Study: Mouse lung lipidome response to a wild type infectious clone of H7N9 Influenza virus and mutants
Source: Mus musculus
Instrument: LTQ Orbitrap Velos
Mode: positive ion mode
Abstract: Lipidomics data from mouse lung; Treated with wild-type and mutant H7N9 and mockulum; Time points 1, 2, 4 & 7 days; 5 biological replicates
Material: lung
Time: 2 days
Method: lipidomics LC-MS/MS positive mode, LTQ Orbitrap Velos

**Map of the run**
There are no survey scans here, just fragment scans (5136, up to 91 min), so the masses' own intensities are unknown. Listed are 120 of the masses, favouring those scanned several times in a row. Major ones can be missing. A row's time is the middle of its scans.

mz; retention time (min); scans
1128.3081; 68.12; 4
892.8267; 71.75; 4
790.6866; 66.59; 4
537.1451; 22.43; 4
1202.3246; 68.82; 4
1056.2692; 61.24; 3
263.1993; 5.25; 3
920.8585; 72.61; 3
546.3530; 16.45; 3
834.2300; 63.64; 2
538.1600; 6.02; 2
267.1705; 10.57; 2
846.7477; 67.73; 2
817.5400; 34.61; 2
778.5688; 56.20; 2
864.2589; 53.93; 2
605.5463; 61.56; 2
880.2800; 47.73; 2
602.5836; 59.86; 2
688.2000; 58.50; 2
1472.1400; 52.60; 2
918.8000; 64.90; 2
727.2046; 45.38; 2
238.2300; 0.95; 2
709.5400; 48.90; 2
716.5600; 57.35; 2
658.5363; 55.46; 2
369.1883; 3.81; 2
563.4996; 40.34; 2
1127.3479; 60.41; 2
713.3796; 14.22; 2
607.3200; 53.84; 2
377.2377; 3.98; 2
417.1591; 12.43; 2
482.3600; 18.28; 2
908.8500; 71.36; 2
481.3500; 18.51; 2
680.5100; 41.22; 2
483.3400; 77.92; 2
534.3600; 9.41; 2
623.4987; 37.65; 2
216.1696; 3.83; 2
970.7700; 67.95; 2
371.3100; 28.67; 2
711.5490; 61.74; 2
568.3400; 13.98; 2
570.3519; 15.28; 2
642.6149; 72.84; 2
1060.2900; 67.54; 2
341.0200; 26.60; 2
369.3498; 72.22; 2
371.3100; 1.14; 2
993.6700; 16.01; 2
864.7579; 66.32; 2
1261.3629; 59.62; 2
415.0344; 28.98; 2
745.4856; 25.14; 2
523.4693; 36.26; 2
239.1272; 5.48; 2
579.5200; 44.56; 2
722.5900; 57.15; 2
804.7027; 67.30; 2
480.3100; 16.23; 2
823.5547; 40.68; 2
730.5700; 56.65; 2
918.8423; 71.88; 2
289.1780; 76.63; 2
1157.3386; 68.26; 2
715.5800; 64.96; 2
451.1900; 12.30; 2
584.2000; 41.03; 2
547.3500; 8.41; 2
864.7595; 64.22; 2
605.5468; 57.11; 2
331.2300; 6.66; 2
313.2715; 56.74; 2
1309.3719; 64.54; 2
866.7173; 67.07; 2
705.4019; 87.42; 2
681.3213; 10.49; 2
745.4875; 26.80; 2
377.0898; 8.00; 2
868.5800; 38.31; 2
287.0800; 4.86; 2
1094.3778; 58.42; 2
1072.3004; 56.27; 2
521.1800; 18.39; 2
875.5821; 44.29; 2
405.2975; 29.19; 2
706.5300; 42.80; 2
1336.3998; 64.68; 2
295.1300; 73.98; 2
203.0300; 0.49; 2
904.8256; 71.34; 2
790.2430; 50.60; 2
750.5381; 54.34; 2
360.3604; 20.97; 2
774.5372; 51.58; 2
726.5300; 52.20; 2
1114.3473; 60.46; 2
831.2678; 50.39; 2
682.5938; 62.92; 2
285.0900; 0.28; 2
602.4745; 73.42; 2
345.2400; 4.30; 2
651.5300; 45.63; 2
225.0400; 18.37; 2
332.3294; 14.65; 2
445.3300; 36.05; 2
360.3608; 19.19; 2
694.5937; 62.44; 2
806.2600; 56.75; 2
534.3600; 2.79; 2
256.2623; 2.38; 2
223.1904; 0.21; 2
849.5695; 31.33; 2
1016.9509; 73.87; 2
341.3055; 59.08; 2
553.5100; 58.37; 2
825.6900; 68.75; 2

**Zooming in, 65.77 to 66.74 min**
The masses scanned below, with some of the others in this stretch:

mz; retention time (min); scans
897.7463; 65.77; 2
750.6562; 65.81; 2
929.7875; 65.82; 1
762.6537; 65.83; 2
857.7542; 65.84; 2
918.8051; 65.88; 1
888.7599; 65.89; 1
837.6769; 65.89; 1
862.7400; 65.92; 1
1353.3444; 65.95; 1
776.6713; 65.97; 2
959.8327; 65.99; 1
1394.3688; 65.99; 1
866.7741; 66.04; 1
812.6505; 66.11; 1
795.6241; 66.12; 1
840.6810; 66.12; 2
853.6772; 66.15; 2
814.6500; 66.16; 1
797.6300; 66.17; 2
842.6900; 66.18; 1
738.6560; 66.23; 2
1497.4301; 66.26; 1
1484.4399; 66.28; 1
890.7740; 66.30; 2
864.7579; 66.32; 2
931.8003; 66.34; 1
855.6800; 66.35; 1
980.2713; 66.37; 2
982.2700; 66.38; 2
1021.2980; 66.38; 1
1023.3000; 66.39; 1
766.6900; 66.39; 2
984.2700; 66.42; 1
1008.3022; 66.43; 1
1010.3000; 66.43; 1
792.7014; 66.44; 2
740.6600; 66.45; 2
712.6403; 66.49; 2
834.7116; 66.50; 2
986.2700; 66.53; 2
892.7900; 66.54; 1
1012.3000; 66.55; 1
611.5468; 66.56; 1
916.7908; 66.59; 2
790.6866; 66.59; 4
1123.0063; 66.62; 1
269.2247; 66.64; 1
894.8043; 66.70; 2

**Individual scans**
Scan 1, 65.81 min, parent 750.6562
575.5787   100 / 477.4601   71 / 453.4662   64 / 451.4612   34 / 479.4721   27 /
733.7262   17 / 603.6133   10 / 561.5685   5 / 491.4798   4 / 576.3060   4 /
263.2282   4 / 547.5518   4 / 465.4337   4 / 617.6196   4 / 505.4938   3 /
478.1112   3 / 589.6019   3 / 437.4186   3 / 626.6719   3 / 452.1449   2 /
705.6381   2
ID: Composition C46H88NO6+; not identified further. A better scan would help confirm this.

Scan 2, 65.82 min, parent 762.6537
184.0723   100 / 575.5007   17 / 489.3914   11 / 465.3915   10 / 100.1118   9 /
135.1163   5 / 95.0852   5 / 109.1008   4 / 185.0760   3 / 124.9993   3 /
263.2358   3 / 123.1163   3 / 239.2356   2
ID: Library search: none. Formula: undetermined. Low-mass fragments fit 135.1163 C10H15+, 100.1118 C6H14N+, 95.0852 C7H11+.

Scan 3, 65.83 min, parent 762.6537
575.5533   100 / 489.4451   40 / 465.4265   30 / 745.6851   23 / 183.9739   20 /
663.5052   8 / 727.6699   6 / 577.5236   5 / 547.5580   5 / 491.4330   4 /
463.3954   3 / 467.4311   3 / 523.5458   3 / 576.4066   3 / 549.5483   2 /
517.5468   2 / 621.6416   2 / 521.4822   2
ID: Composition C47H88NO6+; not identified further. A better scan would help confirm this.

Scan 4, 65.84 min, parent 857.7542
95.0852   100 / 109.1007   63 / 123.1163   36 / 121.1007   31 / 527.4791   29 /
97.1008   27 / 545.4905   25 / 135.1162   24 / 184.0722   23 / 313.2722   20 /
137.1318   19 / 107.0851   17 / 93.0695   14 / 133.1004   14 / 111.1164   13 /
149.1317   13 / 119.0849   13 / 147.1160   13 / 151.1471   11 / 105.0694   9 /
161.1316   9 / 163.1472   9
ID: Likely formula C55H100O6 ([M+H]+, ion C55H101O6+). (p = 0.71).
Peak assignments: 545.4905 C36H65O3+ | 527.4791 C36H63O2+ | 313.2722 C19H37O3+ | 163.1472 C12H19+ | 161.1316 C12H17+ | 151.1471 C11H19+ | 149.1317 C11H17+ | 147.1160 C11H15+ | 137.1318 C10H17+ | 135.1162 C10H15+ | 133.1004 C10H13+ | 123.1163 C9H15+ | 121.1007 C9H13+ | 119.0849 C9H11+ | 111.1164 C8H15+ | 109.1007 C8H13+ | 107.0851 C8H11+ | 105.0694 C8H9+ | 97.1008 C7H13+ | 95.0852 C7H11+ | 93.0695 C7H9+

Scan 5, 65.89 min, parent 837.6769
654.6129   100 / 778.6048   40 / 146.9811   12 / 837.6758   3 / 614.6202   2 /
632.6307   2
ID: Probably SM 42:1;O2, C47H95N2O6P, as [M+Na]+. (p = 0.83).
Peak assignments: 837.6758 C47H95N2NaO6P+ precursor | 778.6048 C44H86NNaO6P+ loss of C3H9N | 146.9811 C2H5NaO4P+

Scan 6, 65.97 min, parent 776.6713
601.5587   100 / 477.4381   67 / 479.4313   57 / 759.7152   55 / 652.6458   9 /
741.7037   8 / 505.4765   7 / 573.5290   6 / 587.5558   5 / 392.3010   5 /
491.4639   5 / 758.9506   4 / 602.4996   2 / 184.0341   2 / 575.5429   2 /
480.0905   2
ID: Composition C48H90NO6+; not identified further. (p = 0.98). Class: Glycerolipids. A better scan would help confirm this.
Peak assignments: 587.5558 C36H75O5+

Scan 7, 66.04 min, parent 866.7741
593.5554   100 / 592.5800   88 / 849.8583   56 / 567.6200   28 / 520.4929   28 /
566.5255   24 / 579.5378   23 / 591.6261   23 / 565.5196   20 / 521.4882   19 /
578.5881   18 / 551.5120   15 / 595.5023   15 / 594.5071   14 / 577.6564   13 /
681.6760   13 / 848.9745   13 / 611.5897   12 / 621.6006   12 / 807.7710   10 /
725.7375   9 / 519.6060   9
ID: Ion formula probably C53H104NO7+. Another ion of the same compound would help confirm this.

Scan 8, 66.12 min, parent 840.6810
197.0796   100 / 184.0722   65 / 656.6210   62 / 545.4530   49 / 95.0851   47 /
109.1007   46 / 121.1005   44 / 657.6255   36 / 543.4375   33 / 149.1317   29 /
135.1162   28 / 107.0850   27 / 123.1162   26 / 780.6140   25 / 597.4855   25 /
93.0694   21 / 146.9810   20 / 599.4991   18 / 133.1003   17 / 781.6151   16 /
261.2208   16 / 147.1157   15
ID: Tentatively the lipid PE 44:1 (C49H96NO8P, [M+H-H2O]+). A better scan would help confirm this. (p = 0.67).
Peak assignments: 657.6255 C41H86O3P+ | 545.4530 C35H61O4+ | 261.2208 C18H29O+ | 197.0796 C10H13O4+ | 184.0722 C5H15NO4P+ | 149.1317 C11H17+ | 147.1157 C11H15+ | 135.1162 C10H15+ | 133.1003 C10H13+ | 123.1162 C9H15+ | 121.1005 C9H13+ | 109.1007 C8H13+ | 107.0850 C8H11+ | 95.0851 C7H11+ | 93.0694 C7H9+

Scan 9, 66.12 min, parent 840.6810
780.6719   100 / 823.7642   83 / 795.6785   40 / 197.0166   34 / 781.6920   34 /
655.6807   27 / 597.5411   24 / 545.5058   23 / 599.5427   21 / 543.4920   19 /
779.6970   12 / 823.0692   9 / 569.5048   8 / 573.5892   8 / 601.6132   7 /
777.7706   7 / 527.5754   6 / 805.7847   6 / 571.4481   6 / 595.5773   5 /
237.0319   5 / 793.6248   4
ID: Ion formula probably C49H95NO7P+. A better scan would help confirm this.

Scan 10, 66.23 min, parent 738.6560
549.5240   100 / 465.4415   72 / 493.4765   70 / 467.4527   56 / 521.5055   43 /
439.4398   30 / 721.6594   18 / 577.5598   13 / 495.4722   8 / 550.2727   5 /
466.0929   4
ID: Composition C45H88NO6+; not identified further. A better scan would help confirm this.

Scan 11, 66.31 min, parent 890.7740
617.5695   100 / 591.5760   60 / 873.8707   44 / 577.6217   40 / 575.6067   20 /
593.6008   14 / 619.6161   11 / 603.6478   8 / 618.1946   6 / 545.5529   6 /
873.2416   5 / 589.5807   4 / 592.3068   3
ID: Composition C55H104NO7+; not identified further. A better scan would help confirm this.

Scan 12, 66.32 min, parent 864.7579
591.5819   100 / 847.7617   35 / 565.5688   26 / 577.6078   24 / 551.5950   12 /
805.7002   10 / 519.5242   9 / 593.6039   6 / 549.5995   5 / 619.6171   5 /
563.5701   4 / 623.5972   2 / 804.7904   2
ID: Ion formula probably C53H102NO7+. A better scan would help confirm this.

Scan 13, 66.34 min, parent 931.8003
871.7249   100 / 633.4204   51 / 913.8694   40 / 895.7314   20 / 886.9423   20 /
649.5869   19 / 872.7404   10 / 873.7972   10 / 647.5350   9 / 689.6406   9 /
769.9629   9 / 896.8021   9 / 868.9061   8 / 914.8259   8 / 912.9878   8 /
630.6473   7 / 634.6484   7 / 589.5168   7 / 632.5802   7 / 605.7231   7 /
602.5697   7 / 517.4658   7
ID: Composition C57H107N2O7+; not identified further. Another ion of the same compound would help confirm this.

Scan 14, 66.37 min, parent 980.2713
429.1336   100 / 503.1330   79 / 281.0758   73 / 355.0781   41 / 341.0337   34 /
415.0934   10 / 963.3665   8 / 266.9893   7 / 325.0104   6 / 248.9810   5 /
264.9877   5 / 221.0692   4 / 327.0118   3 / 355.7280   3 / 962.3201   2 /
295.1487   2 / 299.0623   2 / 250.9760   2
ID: Likely siloxane background ion. A better scan would help confirm this. (p = 0.93)

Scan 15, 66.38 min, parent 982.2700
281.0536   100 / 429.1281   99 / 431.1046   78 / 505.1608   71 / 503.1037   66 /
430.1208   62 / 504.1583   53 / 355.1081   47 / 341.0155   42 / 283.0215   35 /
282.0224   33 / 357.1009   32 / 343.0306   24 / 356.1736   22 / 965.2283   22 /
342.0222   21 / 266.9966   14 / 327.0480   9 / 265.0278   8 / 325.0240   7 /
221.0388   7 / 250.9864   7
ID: Likely siloxane background ion. A better scan would help confirm this. (p = 0.93)

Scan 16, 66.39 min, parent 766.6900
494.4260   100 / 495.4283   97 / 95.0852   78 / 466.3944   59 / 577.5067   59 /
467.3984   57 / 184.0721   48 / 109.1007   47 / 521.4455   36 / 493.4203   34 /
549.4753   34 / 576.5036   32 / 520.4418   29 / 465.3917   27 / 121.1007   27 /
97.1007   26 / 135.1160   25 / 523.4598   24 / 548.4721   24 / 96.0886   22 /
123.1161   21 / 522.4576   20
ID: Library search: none. Formula: undetermined. Low-mass fragments fit 135.1160 C10H15+, 123.1161 C9H15+, 121.1007 C9H13+, 109.1007 C8H13+, 97.1007 C7H13+, 95.0852 C7H11+.

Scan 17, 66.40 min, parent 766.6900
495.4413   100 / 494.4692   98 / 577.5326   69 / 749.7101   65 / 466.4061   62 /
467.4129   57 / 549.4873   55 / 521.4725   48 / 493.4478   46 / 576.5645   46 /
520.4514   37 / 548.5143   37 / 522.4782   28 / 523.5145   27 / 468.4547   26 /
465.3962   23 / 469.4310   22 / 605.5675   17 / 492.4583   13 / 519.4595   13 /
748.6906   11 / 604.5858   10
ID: Composition C47H92NO6+; not identified further. A better scan would help confirm this.

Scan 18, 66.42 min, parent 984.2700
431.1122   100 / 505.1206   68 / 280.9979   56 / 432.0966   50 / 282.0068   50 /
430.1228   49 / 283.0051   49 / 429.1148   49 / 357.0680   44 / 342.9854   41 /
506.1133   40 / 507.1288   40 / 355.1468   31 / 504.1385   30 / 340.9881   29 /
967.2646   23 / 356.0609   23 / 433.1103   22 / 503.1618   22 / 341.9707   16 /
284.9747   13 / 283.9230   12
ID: Likely siloxane background ion. A better scan would help confirm this. (p = 0.93)

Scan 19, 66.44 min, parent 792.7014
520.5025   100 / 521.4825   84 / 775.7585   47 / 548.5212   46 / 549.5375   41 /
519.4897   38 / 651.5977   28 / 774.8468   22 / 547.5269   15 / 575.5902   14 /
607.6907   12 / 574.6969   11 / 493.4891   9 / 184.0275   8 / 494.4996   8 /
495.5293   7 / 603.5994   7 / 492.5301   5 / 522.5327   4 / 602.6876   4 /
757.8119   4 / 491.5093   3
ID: Ion formula probably C49H94NO6+. A better scan would help confirm this.

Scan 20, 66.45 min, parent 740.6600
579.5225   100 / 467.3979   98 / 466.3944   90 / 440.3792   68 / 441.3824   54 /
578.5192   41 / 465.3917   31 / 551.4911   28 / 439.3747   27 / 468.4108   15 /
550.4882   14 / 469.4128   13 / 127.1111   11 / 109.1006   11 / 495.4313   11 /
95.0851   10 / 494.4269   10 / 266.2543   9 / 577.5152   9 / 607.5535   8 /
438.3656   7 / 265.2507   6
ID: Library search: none. Formula: undetermined. Low-mass fragments fit 127.1111 C8H15O+, 109.1006 C8H13+, 95.0851 C7H11+.

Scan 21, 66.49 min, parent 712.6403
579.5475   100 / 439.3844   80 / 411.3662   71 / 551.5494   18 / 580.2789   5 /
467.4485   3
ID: Likely formula C43H82O6 ([M+NH4]+, ion C43H86NO6+).

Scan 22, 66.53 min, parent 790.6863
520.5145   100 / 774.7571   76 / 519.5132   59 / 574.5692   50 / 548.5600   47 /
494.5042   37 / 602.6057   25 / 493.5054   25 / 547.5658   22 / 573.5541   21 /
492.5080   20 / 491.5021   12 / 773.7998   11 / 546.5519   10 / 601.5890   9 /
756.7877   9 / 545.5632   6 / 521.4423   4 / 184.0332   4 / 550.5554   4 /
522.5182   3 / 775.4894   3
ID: Composition C49H92NO6+; not identified further. A better scan would help confirm this.

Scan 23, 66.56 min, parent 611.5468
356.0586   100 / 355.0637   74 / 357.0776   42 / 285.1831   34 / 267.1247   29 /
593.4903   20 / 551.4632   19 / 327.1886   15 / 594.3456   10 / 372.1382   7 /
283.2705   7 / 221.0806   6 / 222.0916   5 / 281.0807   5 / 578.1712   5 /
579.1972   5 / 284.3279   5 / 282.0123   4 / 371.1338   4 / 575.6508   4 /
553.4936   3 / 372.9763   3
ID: Likely siloxane background ion. A better scan would help confirm this. (p = 0.93)

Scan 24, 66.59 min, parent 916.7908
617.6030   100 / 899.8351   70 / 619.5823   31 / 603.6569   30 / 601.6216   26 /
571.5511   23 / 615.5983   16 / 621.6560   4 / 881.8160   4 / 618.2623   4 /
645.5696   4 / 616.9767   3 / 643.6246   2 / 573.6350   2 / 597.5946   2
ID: Composition C57H106NO7+; not identified further. A better scan would help confirm this.

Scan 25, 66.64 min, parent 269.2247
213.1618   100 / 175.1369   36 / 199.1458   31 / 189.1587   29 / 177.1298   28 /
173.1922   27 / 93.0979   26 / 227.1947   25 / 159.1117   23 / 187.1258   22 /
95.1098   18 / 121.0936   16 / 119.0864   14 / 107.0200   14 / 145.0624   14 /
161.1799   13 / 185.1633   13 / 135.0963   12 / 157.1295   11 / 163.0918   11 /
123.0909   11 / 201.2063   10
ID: Ion formula probably C20H29+. Much of the strong signal is not assigned to this ion.

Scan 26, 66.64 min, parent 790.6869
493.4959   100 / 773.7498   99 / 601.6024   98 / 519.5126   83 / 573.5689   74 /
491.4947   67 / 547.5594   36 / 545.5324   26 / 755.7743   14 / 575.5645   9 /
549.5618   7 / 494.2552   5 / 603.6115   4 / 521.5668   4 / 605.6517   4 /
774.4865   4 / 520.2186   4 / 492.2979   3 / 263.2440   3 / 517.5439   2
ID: Ion formula probably C49H92NO6+.

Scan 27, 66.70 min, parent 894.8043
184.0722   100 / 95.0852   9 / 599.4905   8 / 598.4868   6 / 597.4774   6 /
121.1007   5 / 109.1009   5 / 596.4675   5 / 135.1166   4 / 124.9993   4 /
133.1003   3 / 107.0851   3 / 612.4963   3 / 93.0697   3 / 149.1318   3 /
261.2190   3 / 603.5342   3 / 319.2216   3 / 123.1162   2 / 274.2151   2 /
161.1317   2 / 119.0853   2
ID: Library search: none. Formula: undetermined. Low-mass fragments fit 121.1007 C9H13+, 109.1009 C8H13+, 95.0852 C7H11+.

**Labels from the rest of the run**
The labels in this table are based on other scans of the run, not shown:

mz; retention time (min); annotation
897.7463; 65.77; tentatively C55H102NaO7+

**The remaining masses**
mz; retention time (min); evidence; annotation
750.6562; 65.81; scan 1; probably C46H88NO6+
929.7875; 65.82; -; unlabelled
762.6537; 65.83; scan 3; probably C47H88NO6+
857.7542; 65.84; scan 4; probably C55H100O6 [M+H]+
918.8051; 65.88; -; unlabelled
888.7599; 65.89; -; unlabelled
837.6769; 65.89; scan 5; likely SM 42:1;O2, C47H95N2O6P [M+Na]+
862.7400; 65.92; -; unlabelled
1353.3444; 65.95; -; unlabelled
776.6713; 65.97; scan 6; probably C48H90NO6+
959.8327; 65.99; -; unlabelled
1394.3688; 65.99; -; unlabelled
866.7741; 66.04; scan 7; tentatively C53H104NO7+
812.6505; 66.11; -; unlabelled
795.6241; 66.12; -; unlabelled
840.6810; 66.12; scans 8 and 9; tentatively PE 44:1, C49H96NO8P [M+H-H2O]+
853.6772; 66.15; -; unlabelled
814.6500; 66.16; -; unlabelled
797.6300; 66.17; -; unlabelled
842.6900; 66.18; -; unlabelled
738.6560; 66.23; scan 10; probably C45H88NO6+
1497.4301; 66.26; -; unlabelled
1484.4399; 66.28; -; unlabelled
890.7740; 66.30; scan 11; probably C55H104NO7+
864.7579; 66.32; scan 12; tentatively C53H102NO7+
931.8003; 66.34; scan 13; probably C57H107N2O7+
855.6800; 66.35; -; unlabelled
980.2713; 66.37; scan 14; probably a siloxane background ion
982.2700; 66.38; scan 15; probably a siloxane background ion
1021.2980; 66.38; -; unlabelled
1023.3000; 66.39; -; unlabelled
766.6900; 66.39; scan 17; probably C47H92NO6+
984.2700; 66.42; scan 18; probably a siloxane background ion
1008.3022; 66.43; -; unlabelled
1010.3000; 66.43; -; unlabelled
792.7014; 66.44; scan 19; tentatively C49H94NO6+
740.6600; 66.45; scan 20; unlabelled
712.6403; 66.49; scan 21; probably C43H82O6 [M+NH4]+
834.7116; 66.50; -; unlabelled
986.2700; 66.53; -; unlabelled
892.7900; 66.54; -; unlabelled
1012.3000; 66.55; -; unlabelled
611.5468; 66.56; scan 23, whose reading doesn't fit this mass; unlabelled
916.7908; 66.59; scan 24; probably C57H106NO7+
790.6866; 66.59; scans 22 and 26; probably C49H92NO6+
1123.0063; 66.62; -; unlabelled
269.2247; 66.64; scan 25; tentatively C20H29+ (the spectrum may be mixed)
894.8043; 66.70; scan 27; unlabelled